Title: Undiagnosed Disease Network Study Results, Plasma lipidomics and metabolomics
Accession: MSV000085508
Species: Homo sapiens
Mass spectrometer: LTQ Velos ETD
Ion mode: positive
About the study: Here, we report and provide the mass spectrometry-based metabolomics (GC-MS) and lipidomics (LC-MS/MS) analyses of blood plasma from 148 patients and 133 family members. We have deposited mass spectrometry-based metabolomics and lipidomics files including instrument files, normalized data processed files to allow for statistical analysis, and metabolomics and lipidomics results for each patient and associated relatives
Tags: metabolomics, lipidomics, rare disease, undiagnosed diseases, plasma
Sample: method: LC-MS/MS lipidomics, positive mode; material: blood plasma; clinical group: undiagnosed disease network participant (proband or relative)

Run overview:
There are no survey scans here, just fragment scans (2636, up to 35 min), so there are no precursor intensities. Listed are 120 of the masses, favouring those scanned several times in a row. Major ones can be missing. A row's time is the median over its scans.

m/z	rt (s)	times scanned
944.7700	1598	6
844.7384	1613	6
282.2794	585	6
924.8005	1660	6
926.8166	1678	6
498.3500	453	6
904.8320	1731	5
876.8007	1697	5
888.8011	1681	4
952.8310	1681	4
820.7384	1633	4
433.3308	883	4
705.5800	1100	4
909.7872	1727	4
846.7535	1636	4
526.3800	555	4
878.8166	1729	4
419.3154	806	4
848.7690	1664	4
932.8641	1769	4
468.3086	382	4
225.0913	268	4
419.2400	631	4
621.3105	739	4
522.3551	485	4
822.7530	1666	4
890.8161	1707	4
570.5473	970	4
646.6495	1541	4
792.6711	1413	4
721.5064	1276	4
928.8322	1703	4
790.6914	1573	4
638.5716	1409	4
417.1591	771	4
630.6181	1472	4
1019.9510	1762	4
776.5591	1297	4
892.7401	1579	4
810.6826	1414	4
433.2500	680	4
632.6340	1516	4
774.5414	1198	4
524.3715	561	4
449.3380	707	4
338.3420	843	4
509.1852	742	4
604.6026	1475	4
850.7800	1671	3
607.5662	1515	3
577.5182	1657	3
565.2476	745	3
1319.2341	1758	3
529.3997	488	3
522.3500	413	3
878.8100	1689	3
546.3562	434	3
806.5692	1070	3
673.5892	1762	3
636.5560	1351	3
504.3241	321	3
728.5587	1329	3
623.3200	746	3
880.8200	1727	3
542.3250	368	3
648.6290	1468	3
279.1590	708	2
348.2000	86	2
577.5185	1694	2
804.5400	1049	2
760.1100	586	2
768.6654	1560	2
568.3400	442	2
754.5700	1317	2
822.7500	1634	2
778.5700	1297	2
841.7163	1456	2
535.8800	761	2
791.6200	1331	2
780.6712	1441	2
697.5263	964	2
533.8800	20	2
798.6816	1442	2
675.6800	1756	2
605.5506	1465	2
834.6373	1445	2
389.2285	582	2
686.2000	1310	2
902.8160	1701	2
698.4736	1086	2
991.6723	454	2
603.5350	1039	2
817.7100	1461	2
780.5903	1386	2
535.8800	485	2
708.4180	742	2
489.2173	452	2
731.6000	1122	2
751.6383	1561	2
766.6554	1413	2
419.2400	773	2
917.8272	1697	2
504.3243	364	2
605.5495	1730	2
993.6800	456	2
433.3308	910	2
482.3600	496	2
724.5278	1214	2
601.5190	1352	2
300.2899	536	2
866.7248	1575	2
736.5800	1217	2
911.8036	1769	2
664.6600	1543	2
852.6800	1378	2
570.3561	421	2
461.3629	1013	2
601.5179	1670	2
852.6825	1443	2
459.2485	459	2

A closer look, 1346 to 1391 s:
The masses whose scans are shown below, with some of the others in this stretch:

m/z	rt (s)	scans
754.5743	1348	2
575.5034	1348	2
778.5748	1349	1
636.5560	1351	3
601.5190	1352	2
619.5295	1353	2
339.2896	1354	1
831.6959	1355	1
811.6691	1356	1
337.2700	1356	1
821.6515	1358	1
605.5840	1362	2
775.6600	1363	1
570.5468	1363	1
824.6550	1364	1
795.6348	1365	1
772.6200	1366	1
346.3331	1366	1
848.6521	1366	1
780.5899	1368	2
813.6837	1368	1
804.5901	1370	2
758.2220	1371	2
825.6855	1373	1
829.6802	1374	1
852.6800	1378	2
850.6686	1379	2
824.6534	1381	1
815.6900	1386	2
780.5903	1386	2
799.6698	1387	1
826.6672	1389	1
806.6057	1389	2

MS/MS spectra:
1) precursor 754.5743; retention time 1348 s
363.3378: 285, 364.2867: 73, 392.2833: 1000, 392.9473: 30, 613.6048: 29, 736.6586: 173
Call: Ion formula probably C43H81NO7P+.

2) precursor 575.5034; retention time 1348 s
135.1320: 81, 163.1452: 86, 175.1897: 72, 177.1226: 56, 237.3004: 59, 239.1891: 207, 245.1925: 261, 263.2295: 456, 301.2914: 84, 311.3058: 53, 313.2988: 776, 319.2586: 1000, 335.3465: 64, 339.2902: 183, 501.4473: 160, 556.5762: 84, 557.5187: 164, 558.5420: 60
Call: Ion formula probably C37H67O4+.

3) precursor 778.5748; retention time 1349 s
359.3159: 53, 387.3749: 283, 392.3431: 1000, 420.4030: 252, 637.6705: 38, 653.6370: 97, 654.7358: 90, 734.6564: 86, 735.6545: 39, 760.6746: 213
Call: Ion formula probably C45H81NO7P+.
Fragment ions:
  m/z 359.3159 C21H43O4+

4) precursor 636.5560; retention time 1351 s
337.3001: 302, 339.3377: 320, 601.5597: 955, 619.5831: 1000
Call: Likely inorganic or metal-containing ion.

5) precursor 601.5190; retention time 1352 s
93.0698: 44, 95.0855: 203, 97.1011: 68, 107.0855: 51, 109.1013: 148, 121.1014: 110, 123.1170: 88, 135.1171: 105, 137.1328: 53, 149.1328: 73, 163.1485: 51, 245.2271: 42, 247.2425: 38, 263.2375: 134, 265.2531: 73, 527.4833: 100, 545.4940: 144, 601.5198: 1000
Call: Ion formula probably C39H69O4+.
Fragment ions:
  m/z 601.5198 precursor
  m/z 545.4940 C36H65O3+ loss of C3H4O
  m/z 527.4833 C36H63O2+ loss of C3H6O2
  m/z 265.2531 C18H33O+
  m/z 263.2375 C18H31O+
  m/z 247.2425 C18H31+
  m/z 245.2271 C18H29+
  m/z 163.1485 C12H19+
  m/z 149.1328 C11H17+
  m/z 137.1328 C10H17+
  m/z 135.1171 C10H15+
  m/z 123.1170 C9H15+
  m/z 121.1014 C9H13+
  m/z 109.1013 C8H13+
  m/z 107.0855 C8H11+
  m/z 97.1011 C7H13+
  m/z 95.0855 C7H11+
  m/z 93.0698 C7H9+

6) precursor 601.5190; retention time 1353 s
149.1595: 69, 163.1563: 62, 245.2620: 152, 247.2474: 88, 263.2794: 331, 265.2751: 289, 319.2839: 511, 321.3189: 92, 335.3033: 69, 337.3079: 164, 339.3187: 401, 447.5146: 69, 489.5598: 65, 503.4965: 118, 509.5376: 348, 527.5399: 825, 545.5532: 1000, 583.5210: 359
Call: Ion formula probably C39H69O4+. A better scan would help confirm this.

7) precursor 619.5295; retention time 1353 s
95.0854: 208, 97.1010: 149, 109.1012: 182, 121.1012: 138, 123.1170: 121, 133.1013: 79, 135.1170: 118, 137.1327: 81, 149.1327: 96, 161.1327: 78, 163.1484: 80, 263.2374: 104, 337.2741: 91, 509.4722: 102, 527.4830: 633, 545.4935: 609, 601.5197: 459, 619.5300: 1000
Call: Ion C39H71O5+, likely [M+H]+ of C39H70O5; structure open.
Fragment ions:
  m/z 619.5300 precursor
  m/z 601.5197 C39H69O4+ loss of H2O
  m/z 545.4935 C36H65O3+ loss of C3H6O2
  m/z 527.4830 C36H63O2+ loss of C3H8O3
  m/z 509.4722 C36H61O+
  m/z 337.2741 C21H37O3+
  m/z 263.2374 C18H31O+
  m/z 163.1484 C12H19+
  m/z 161.1327 C12H17+
  m/z 149.1327 C11H17+
  m/z 137.1327 C10H17+
  m/z 135.1170 C10H15+
  m/z 133.1013 C10H13+
  m/z 123.1170 C9H15+
  m/z 121.1012 C9H13+
  m/z 109.1012 C8H13+
  m/z 97.1010 C7H13+
  m/z 95.0854 C7H11+

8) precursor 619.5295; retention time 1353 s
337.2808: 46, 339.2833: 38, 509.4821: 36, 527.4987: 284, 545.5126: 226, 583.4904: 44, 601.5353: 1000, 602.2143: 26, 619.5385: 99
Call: Ion formula probably C39H71O5+. A better scan would help confirm this. Some main peaks are unassigned, so the spectrum may be mixed.

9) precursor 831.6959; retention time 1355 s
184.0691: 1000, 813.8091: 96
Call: Ion formula probably C47H96N2O7P+. A better scan would help confirm this.

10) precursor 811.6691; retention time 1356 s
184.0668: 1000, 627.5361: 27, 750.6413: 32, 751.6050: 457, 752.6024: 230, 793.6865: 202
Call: Ion formula C47H92N2O6P+; adduct and structure open. A better scan would help confirm this. Some main peaks are unassigned, so the spectrum may be mixed.

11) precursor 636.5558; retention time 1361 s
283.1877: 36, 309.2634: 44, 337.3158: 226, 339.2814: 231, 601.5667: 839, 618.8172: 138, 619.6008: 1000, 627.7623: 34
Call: Elutes with scan 7, and the two masses fit one molecule, C39H70O5, as [M+H]+ there and [M+NH4]+ here. The ion is then C39H74NO5+.

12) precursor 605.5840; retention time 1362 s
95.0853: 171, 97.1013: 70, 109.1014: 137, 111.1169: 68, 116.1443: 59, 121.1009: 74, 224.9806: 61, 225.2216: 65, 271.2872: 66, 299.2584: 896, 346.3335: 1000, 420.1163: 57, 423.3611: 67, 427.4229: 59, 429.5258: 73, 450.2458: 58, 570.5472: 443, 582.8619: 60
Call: Likely inorganic or metal-containing ion. A better scan would help confirm this.

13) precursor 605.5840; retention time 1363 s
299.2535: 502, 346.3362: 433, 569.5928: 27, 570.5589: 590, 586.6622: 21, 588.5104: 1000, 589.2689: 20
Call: Likely inorganic or metal-containing ion. A better scan would help confirm this.

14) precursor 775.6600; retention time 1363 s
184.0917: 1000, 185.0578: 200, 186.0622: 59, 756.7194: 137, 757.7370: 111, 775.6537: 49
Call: Ion formula probably C44H90N2O6P+. What was isolated is the M+2 isotope of that ion.

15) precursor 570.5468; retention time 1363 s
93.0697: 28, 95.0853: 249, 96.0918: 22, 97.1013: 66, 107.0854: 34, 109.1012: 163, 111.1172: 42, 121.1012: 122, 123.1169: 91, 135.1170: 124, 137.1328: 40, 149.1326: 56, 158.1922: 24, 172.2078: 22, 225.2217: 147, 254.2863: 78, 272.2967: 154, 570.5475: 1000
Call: By mass alone: 149.1326 C11H17+, 137.1328 C10H17+, 135.1170 C10H15+, 123.1169 C9H15+, 121.1012 C9H13+, 111.1172 C8H15+, 109.1012 C8H13+, 107.0854 C8H11+, 97.1013 C7H13+, 95.0853 C7H11+, 93.0697 C7H9+.

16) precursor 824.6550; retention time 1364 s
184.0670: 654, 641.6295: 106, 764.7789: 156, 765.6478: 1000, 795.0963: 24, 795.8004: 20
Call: Ion formula probably C48H91NO7P+.

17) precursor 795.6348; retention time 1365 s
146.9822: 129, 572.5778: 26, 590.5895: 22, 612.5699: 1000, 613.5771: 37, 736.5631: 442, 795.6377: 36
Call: Ion C44H89N2NaO6P+, likely [M+Na]+ of C44H89N2O6P; structure open. Class: Sphingolipids.
Fragment ions:
  m/z 795.6377 precursor
  m/z 736.5631 C41H80NNaO6P+ loss of C3H9N
  m/z 146.9822 C2H5NaO4P+

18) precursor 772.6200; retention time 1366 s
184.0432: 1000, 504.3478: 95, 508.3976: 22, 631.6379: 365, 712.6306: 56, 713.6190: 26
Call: Ion formula probably C44H87NO7P+. Class: Glycerophospholipids. A better scan would help confirm this.
Fragment ions:
  m/z 631.6379 C43H83O2+

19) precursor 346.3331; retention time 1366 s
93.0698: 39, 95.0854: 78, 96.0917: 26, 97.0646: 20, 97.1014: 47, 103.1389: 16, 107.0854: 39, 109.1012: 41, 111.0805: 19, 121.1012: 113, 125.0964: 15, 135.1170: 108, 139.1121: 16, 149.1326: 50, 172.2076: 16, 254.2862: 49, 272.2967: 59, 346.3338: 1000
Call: By mass alone: 139.1121 C9H15O+, 135.1170 C10H15+, 125.0964 C8H13O+, 121.1012 C9H13+, 111.0805 C7H11O+, 109.1012 C8H13+, 107.0854 C8H11+, 97.1014 C7H13+, 95.0854 C7H11+, 93.0698 C7H9+.

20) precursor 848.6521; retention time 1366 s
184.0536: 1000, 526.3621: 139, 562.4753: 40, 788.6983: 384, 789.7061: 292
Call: Ion formula C50H91NO7P+; adduct and structure open. A better scan would help confirm this.

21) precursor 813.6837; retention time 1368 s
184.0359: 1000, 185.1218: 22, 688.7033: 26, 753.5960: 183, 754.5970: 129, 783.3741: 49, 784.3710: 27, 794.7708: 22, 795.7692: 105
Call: Ion formula probably C47H94N2O6P+. A better scan would help confirm this.

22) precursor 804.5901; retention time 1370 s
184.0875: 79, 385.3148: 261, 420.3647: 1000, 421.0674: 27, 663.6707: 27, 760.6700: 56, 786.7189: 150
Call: Ion formula C47H83NO7P+; adduct and structure open. A better scan would help confirm this.

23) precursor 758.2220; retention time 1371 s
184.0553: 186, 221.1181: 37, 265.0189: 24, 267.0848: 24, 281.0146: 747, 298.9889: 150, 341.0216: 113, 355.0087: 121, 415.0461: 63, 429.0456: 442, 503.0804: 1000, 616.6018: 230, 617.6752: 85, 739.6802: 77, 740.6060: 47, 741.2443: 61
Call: Likely siloxane background ion. A better scan would help confirm this.

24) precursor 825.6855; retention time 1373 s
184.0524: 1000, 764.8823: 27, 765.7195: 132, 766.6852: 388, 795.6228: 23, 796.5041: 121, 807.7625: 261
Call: Probably SM 43:3;O2, C48H93N2O6P, as [M+H]+. A better scan would help confirm this.
Fragment ions:
  m/z 766.6852 C47H93NO4P+ loss of CHNO2

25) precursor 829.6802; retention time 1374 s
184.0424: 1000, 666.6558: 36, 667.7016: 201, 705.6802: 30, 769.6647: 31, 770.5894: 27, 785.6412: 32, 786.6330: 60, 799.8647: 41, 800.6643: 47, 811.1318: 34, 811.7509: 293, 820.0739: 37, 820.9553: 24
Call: Ion formula probably C47H94N2O7P+. A better scan would help confirm this.

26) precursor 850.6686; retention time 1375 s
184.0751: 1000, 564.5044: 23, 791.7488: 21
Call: Probably PC O-42:5, C50H92NO7P, as [M+H]+.
Fragment ions:
  m/z 184.0751 C12H10NO+

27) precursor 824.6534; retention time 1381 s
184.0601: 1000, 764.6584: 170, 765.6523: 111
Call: A weak lead: PC O-40:4, C48H90NO7P, [M+H]+. A better scan would help confirm this.
Fragment ions:
  m/z 765.6523 C47H90O5P+ loss of CHNO2
  m/z 184.0601 C8H10NO4+

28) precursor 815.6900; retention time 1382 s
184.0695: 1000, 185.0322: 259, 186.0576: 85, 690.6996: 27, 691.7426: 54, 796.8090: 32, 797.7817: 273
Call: Ion formula probably C47H94N2O6P+. What was isolated is the M+2 isotope of that ion.

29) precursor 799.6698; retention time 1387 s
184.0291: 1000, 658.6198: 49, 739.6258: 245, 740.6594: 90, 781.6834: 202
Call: A weak lead: SM 41:2;O2, C46H91N2O6P, [M+H]+. A better scan would help confirm this.
Fragment ions:
  m/z 184.0291 C8H9O3P+•

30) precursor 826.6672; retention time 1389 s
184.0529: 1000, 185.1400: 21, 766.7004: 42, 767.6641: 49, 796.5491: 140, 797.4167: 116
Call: A weak lead: PC O-40:3, C48H92NO7P, [M+H]+. A better scan would help confirm this.

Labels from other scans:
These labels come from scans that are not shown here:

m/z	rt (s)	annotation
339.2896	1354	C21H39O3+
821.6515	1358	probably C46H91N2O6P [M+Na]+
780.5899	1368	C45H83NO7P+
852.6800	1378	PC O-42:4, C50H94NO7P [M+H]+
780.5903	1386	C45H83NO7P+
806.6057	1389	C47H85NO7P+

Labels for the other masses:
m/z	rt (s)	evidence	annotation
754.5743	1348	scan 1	tentatively C43H81NO7P+
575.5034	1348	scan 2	tentatively C37H67O4+
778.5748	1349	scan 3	tentatively C45H81NO7P+
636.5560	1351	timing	probably [M+NH4]+ of the molecule that gives 619.5295 (C39H70O5)
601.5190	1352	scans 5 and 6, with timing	probably [M+H-H2O]+ of the molecule that gives 619.5295 (C39H70O5)
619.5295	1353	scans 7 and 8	probably C39H70O5 [M+H]+
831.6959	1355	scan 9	tentatively C47H96N2O7P+
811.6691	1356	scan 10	probably C47H92N2O6P+ (the spectrum may be mixed)
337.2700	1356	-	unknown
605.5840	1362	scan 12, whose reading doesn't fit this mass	unknown
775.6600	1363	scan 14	perhaps an isotope peak of C44H90N2O6P+
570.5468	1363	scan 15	unknown
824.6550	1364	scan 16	tentatively C48H91NO7P+
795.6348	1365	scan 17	probably C44H89N2O6P [M+Na]+
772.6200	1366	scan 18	tentatively C44H87NO7P+
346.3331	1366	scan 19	unknown
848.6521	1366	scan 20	probably C50H91NO7P+
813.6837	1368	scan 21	tentatively C47H94N2O6P+
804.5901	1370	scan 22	probably C47H83NO7P+
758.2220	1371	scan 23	probably a siloxane background ion
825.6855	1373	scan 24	likely SM 43:3;O2, C48H93N2O6P [M+H]+
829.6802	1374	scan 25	tentatively C47H94N2O7P+
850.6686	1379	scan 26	likely PC O-42:5, C50H92NO7P [M+H]+
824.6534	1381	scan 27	tentatively PC O-40:4, C48H90NO7P [M+H]+
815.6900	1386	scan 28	perhaps an isotope peak of C47H94N2O6P+
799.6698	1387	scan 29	tentatively SM 41:2;O2, C46H91N2O6P [M+H]+
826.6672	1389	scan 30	tentatively PC O-40:3, C48H92NO7P [M+H]+

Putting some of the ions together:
- At 1353 s, 3 masses probably come from one molecule, C39H70O5: 619.5295 [M+H]+, 636.5560 [M+NH4]+ and 601.5190 [M+H-H2O]+.